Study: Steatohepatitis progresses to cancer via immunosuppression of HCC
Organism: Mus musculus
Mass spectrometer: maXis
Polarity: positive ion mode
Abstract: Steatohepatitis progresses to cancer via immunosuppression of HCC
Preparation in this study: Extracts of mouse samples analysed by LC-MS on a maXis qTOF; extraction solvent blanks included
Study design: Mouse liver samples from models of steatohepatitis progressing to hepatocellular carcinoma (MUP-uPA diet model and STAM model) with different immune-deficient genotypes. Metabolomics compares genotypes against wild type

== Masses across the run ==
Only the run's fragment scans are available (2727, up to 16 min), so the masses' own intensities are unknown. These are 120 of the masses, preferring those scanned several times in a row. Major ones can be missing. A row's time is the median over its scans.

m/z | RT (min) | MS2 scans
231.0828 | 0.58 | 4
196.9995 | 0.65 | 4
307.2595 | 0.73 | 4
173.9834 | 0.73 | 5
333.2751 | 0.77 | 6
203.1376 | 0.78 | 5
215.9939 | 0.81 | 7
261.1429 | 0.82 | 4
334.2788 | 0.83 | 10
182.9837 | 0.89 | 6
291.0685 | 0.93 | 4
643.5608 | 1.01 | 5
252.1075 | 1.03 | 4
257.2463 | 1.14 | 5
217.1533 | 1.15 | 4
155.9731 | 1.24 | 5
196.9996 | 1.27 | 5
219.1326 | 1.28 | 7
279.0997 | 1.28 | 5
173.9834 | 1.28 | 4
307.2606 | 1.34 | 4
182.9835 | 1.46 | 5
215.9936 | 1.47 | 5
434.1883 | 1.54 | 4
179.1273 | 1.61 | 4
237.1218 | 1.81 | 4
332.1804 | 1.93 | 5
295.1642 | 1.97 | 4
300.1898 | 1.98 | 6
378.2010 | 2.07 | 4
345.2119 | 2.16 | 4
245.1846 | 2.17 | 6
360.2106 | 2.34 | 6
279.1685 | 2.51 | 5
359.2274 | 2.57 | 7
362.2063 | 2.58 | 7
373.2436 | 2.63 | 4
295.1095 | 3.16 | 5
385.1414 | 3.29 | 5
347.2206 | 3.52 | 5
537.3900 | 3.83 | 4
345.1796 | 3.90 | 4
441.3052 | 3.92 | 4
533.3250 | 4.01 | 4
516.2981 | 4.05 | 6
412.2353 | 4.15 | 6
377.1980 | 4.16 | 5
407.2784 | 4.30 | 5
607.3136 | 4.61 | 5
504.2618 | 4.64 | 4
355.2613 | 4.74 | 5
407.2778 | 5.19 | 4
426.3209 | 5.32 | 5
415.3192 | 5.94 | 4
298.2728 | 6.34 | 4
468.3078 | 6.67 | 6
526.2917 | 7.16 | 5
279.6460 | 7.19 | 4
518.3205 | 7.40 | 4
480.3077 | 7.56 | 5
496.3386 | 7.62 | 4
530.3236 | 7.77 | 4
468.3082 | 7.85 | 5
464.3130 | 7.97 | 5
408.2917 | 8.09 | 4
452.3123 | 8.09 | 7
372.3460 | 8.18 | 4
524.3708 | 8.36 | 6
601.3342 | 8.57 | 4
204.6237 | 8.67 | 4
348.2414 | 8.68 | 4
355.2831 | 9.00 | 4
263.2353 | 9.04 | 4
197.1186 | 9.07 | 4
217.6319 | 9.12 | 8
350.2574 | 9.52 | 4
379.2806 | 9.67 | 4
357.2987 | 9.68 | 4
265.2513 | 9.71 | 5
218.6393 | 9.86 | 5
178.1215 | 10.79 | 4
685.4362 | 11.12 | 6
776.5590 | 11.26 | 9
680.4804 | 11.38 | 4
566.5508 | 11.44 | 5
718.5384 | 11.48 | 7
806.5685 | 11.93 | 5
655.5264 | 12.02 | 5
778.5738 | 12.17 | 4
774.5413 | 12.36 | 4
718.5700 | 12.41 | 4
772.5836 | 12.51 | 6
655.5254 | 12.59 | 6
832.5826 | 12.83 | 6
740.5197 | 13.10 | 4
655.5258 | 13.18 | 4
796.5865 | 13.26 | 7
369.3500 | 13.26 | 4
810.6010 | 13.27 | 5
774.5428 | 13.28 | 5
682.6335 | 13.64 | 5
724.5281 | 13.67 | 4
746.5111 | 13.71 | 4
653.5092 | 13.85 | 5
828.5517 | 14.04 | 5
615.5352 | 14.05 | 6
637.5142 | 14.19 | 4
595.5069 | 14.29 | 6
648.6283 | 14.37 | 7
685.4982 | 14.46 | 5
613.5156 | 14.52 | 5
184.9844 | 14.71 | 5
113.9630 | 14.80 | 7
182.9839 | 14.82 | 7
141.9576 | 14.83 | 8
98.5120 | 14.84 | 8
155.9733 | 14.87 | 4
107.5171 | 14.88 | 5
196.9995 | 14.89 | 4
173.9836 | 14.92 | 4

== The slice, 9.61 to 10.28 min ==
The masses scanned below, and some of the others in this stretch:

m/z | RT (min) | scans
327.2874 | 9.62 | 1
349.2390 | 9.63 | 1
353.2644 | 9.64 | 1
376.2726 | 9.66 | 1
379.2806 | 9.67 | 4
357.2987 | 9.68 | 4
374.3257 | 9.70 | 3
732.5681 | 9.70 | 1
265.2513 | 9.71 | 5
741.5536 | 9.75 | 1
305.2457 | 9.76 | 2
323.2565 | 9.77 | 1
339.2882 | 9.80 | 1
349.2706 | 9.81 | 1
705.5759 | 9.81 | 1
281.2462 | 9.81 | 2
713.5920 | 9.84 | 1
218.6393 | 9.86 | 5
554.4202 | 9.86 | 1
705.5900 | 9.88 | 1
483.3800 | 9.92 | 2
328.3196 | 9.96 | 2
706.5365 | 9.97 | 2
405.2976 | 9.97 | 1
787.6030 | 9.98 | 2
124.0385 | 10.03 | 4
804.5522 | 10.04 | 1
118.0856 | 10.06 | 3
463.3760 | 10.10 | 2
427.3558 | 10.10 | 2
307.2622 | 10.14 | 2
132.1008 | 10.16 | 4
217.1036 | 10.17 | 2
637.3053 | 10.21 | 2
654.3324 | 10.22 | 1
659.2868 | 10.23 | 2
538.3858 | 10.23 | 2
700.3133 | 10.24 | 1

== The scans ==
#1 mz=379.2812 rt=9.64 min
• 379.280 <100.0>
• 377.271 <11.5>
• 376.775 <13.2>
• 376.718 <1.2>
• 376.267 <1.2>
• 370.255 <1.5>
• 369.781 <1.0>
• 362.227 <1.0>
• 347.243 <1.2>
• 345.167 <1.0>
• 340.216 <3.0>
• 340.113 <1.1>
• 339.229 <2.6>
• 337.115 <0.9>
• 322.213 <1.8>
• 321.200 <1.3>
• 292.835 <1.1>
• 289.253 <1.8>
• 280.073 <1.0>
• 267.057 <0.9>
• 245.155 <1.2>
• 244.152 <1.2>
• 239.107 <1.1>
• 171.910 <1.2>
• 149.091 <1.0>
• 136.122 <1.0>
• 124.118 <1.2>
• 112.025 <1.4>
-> The ion is C21H40NaO4+. This ion alone may not settle the call.

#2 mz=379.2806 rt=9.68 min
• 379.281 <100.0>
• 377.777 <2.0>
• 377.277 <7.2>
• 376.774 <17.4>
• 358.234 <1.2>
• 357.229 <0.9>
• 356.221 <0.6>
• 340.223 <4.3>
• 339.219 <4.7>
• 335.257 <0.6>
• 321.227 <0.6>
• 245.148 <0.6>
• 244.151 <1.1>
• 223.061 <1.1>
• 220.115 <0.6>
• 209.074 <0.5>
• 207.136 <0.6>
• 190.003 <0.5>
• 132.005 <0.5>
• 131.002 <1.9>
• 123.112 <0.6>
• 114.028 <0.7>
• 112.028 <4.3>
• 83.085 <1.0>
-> Best ion formula, uncertain: C21H40NaO4+.

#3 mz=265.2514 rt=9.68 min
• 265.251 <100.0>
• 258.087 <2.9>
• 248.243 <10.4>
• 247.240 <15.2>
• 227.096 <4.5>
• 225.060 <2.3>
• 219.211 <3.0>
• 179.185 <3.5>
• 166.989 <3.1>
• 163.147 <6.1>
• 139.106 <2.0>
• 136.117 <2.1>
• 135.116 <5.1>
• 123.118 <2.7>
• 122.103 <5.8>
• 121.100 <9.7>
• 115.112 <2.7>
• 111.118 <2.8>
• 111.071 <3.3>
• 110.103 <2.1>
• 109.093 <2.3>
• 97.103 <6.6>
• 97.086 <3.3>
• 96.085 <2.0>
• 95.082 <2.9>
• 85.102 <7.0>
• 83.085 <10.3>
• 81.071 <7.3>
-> The ion is C18H33O+.

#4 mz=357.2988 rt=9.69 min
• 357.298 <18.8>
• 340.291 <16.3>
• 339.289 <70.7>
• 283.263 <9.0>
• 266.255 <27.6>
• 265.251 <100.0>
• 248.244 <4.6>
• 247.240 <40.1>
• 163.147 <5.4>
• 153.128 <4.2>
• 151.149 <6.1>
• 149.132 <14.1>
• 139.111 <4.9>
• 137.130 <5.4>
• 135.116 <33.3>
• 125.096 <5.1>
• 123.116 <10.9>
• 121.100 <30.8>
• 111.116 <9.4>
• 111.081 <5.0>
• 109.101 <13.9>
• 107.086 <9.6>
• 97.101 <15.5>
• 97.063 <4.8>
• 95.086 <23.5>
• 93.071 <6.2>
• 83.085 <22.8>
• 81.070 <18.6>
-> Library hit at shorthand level: MG 18:1 | C21H40O4 | [M+H]+. Double-bond position and branching are not determined. Class: monoacylglycerol.
Annotated peaks:
  m/z 357.298 precursor
  m/z 339.289 C21H39O3+
  m/z 283.263 C18H35O2+
  m/z 265.251 C18H33O+
  m/z 247.240 C18H31+
  m/z 163.147 C12H19+
  m/z 151.149 C11H19+
  m/z 149.132 C11H17+
  m/z 139.111 C9H15O+
  m/z 135.116 C10H15+
  m/z 125.096 C8H13O+
  m/z 123.116 C9H15+
  m/z 121.100 C9H13+
  m/z 111.116 C8H15+
  m/z 111.081 C7H11O+
  m/z 109.101 C8H13+
  m/z 107.086 C8H11+
  m/z 97.101 C7H13+
  m/z 97.063 C6H9O+
  m/z 95.086 C7H11+
  m/z 93.071 C7H9+
  m/z 83.085 C6H11+
  m/z 81.070 C6H9+

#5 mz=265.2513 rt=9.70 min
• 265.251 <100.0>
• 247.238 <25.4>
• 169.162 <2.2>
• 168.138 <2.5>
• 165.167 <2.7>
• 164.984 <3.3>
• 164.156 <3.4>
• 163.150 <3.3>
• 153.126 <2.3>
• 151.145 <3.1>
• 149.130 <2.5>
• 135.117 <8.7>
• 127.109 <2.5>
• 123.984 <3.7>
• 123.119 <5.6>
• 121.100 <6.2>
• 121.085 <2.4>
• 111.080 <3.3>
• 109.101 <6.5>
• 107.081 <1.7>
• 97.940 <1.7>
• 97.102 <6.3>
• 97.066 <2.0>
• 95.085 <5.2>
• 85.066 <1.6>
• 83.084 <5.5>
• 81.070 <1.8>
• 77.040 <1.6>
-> The ion is C18H33O+. May be an in-source fragment.

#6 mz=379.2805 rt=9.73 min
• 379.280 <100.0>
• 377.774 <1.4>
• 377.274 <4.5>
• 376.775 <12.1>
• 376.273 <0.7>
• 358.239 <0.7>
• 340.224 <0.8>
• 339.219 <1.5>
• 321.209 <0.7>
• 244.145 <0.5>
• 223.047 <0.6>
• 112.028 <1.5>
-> Comes out with scan 4, and the two masses fit one molecule, C21H40O4, as [M+H]+ there and [M+Na]+ here. That would make the ion C21H40NaO4+.

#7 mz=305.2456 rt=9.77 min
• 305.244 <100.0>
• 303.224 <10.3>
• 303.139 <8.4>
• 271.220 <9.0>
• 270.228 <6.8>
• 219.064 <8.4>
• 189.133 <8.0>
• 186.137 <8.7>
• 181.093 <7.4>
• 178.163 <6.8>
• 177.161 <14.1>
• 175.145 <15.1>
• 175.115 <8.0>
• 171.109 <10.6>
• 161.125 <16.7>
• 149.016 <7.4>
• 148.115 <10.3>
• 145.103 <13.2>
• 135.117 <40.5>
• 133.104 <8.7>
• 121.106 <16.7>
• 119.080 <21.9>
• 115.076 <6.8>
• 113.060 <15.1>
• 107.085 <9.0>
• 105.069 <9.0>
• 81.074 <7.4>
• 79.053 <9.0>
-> The ion is C20H33O2+.

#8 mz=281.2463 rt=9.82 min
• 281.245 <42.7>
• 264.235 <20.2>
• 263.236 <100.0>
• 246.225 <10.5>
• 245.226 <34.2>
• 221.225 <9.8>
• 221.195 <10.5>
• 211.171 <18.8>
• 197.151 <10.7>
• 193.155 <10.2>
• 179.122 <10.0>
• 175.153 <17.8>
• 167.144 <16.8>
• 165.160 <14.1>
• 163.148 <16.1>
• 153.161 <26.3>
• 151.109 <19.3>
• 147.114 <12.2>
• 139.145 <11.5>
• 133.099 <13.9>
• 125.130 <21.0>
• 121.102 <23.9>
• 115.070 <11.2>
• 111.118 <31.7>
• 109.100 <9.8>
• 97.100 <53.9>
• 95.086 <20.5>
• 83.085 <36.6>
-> The ion is C18H33O2+. A better scan would help confirm this.

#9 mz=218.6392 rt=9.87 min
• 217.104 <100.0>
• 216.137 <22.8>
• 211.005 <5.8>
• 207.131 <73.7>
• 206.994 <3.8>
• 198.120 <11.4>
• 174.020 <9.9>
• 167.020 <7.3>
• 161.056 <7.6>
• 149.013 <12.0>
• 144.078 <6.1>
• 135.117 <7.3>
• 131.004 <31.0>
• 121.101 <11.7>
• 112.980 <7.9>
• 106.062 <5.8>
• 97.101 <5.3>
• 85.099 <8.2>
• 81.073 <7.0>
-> Unknown.

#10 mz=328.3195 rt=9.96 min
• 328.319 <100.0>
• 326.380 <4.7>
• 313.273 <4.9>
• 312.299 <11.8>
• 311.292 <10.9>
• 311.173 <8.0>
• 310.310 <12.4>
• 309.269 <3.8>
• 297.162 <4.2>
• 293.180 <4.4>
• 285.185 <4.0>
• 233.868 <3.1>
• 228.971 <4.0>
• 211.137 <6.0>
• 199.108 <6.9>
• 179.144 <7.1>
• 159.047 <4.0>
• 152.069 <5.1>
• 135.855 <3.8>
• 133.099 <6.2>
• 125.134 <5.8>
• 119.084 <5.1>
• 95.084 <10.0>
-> The ion is C20H42NO2+.

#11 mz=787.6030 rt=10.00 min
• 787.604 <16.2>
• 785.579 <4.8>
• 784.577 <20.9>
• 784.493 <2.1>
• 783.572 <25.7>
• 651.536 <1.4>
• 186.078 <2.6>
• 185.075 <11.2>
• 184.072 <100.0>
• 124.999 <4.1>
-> The ion is C44H85NO8P+. Confidence 0.90. Likely class: Glycerophospholipids. The selected precursor is its M+1 isotope peak.

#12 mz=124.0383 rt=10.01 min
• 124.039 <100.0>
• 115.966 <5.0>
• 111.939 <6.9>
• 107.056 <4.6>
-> Best ion formula, uncertain: C6H6NO2+. A better scan would help confirm this.

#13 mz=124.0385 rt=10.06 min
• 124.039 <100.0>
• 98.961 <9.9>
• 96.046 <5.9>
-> The ion is C6H6NO2+. A better scan would help confirm this.

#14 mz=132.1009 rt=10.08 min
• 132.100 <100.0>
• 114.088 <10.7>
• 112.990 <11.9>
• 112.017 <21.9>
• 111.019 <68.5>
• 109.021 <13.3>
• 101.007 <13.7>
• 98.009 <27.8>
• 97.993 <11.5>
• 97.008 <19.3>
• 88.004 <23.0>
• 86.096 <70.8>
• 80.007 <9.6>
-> Ion C6H14NO2+, likely [M+H]+ of C6H13NO2; structure open. Some main peaks are unassigned, so the spectrum may be mixed.

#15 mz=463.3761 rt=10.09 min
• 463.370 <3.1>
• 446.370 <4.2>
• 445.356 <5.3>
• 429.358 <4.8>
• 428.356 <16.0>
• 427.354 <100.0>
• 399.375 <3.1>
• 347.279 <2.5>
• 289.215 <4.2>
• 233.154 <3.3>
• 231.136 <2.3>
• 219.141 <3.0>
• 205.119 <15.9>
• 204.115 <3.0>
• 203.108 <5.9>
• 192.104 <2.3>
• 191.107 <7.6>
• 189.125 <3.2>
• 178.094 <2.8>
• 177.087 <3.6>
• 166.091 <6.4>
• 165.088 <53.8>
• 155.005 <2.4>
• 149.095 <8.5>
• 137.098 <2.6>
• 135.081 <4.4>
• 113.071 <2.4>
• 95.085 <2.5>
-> Best ion formula, uncertain: C29H51O4+. A better scan would help confirm this. Confidence 0.89.
Annotated peaks:
  m/z 427.354 C29H47O2+
  m/z 289.215 C19H29O2+
  m/z 191.107 C12H15O2+
  m/z 149.095 C10H13O+
  m/z 135.081 C9H11O+

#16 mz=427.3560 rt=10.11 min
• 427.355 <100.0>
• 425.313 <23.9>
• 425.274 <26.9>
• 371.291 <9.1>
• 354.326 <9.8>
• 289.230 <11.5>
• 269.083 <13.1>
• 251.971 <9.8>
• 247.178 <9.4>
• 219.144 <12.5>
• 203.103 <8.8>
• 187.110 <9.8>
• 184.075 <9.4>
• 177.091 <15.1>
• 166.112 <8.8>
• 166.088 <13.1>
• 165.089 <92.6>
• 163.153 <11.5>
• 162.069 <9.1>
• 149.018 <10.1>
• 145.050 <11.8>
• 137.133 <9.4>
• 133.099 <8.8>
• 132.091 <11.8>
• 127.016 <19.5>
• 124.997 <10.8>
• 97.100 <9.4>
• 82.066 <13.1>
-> Best ion formula, uncertain: C29H47O2+.

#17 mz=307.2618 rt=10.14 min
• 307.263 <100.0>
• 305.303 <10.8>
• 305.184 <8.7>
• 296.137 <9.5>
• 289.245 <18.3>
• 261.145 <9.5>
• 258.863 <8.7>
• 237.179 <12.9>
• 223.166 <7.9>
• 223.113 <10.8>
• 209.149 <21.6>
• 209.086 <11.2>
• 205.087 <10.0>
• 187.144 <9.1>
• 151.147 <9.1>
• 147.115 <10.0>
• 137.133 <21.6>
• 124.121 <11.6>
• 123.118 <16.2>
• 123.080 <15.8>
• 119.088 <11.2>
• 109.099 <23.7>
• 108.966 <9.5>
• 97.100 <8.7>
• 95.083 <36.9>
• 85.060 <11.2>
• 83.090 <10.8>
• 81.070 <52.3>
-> The ion is C20H35O2+.

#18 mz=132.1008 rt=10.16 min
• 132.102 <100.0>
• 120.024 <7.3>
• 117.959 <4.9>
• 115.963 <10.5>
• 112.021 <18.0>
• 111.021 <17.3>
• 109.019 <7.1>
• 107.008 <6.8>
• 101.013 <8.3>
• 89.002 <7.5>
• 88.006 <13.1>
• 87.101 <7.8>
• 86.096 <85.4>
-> [M+H]+ of C6H13NO2; a weak lead is Leucine, CC(C)CC(N)C(=O)O or something close to it. Confidence 0.60. Likely class: Carboxylic acids and derivatives.
Annotated peaks:
  m/z 132.102 precursor
  m/z 86.096 C5H12N+

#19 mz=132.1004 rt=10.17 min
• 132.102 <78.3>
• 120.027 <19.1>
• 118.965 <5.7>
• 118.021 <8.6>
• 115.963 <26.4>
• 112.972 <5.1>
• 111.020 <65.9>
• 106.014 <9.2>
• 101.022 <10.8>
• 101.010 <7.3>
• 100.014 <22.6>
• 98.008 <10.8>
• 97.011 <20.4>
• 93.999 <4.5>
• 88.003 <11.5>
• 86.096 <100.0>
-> The ion is C6H14NO2+. A better scan would help confirm this. Some main peaks are unassigned, so the spectrum may be mixed.

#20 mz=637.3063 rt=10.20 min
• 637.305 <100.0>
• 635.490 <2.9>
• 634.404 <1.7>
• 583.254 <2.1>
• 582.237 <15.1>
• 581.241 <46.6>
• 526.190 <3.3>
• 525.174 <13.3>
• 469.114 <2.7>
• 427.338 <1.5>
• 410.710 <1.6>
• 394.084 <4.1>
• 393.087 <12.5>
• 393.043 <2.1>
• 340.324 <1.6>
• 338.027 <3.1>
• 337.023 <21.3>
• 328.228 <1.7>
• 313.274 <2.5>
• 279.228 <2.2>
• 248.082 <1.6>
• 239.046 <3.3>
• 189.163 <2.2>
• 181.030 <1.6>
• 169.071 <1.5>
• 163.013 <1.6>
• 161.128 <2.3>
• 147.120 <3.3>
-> Best ion formula, uncertain: C33H51O8P2+. Confidence 0.58.
Annotated peaks:
  m/z 637.305 precursor
  m/z 583.254 C29H45O8P2+
  m/z 581.241 C29H43O8P2+
  m/z 525.174 C25H35O8P2+
  m/z 469.114 C21H27O8P2+
  m/z 393.087 C15H23O8P2+
  m/z 313.274 C19H37O3+
  m/z 189.163 C14H21+
Possible structures for C33H50O8P2 [M+H]+ (probability):
  CC(C)(C)c1ccc(OP2(=O)OCC3(CO2)COP(=O)(Oc2ccc(C(C)(C)C)cc2C(C)(C)C)OC3)c(C(C)(C)C)c1, p=0.47
  something else, p=0.53

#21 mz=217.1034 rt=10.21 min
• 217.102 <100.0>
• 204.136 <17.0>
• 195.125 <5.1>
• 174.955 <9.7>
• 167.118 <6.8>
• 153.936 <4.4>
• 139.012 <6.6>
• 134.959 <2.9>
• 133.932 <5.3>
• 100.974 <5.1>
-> No confident match or formula.

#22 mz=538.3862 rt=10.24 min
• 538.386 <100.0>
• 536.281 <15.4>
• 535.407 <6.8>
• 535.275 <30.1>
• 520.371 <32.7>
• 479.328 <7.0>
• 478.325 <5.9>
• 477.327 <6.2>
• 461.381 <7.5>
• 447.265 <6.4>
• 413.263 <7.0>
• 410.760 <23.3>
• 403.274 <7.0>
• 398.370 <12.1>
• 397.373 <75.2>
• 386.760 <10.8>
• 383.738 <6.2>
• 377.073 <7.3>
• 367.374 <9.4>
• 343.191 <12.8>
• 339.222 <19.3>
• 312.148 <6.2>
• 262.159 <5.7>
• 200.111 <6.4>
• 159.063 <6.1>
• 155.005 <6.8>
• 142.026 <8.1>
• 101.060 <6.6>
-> Best ion formula, uncertain: C27H57NO7P+.

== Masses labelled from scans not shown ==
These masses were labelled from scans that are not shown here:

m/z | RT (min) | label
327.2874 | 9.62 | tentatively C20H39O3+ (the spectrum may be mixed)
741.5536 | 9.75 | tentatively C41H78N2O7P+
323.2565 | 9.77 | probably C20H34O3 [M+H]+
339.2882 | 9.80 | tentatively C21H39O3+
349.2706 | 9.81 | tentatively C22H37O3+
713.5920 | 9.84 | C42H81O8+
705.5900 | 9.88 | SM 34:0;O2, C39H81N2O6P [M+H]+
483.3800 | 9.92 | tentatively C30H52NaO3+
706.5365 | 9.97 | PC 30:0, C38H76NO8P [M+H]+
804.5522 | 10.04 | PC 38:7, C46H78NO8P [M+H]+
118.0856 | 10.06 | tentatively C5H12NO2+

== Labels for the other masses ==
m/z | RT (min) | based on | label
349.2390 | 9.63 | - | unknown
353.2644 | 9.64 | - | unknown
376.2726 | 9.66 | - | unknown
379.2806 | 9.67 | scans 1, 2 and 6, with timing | probably [M+Na]+ of the molecule that gives 357.2987 (putatively MG 18:1)
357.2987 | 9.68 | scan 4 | putatively MG 18:1, C21H40O4 [M+H]+
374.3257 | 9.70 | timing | probably [M+NH4]+ of the molecule that gives 357.2987 (putatively MG 18:1)
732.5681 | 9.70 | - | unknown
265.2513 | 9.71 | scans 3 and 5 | probably C18H33O+
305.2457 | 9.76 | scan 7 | probably C20H33O2+
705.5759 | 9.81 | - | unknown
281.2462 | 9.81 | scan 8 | probably C18H33O2+
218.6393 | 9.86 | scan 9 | unknown
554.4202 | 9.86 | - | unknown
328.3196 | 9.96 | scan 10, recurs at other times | probably C20H42NO2+ (perhaps background, or a peak's tail)
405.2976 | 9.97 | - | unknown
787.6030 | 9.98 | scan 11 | perhaps an isotope peak of C44H85NO8P+
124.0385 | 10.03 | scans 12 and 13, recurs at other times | tentatively C6H6NO2+ (perhaps background, or a peak's tail)
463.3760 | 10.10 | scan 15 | tentatively C29H51O4+
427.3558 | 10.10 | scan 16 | tentatively C29H47O2+
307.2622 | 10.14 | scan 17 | probably C20H35O2+
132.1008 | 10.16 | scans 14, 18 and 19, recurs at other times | tentatively Leucine or an isomer, C6H13NO2 [M+H]+ (perhaps background, or a peak's tail)
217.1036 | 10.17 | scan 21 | unknown
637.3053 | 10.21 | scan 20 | tentatively C33H51O8P2+
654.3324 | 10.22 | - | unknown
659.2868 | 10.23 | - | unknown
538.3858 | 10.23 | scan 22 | tentatively C27H57NO7P+
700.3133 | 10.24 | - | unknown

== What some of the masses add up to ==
- At 9.68 min, 3 masses probably come from one molecule, putatively MG 18:1 (C21H40O4): 357.2987 [M+H]+, 379.2806 [M+Na]+ and 374.3257 [M+NH4]+.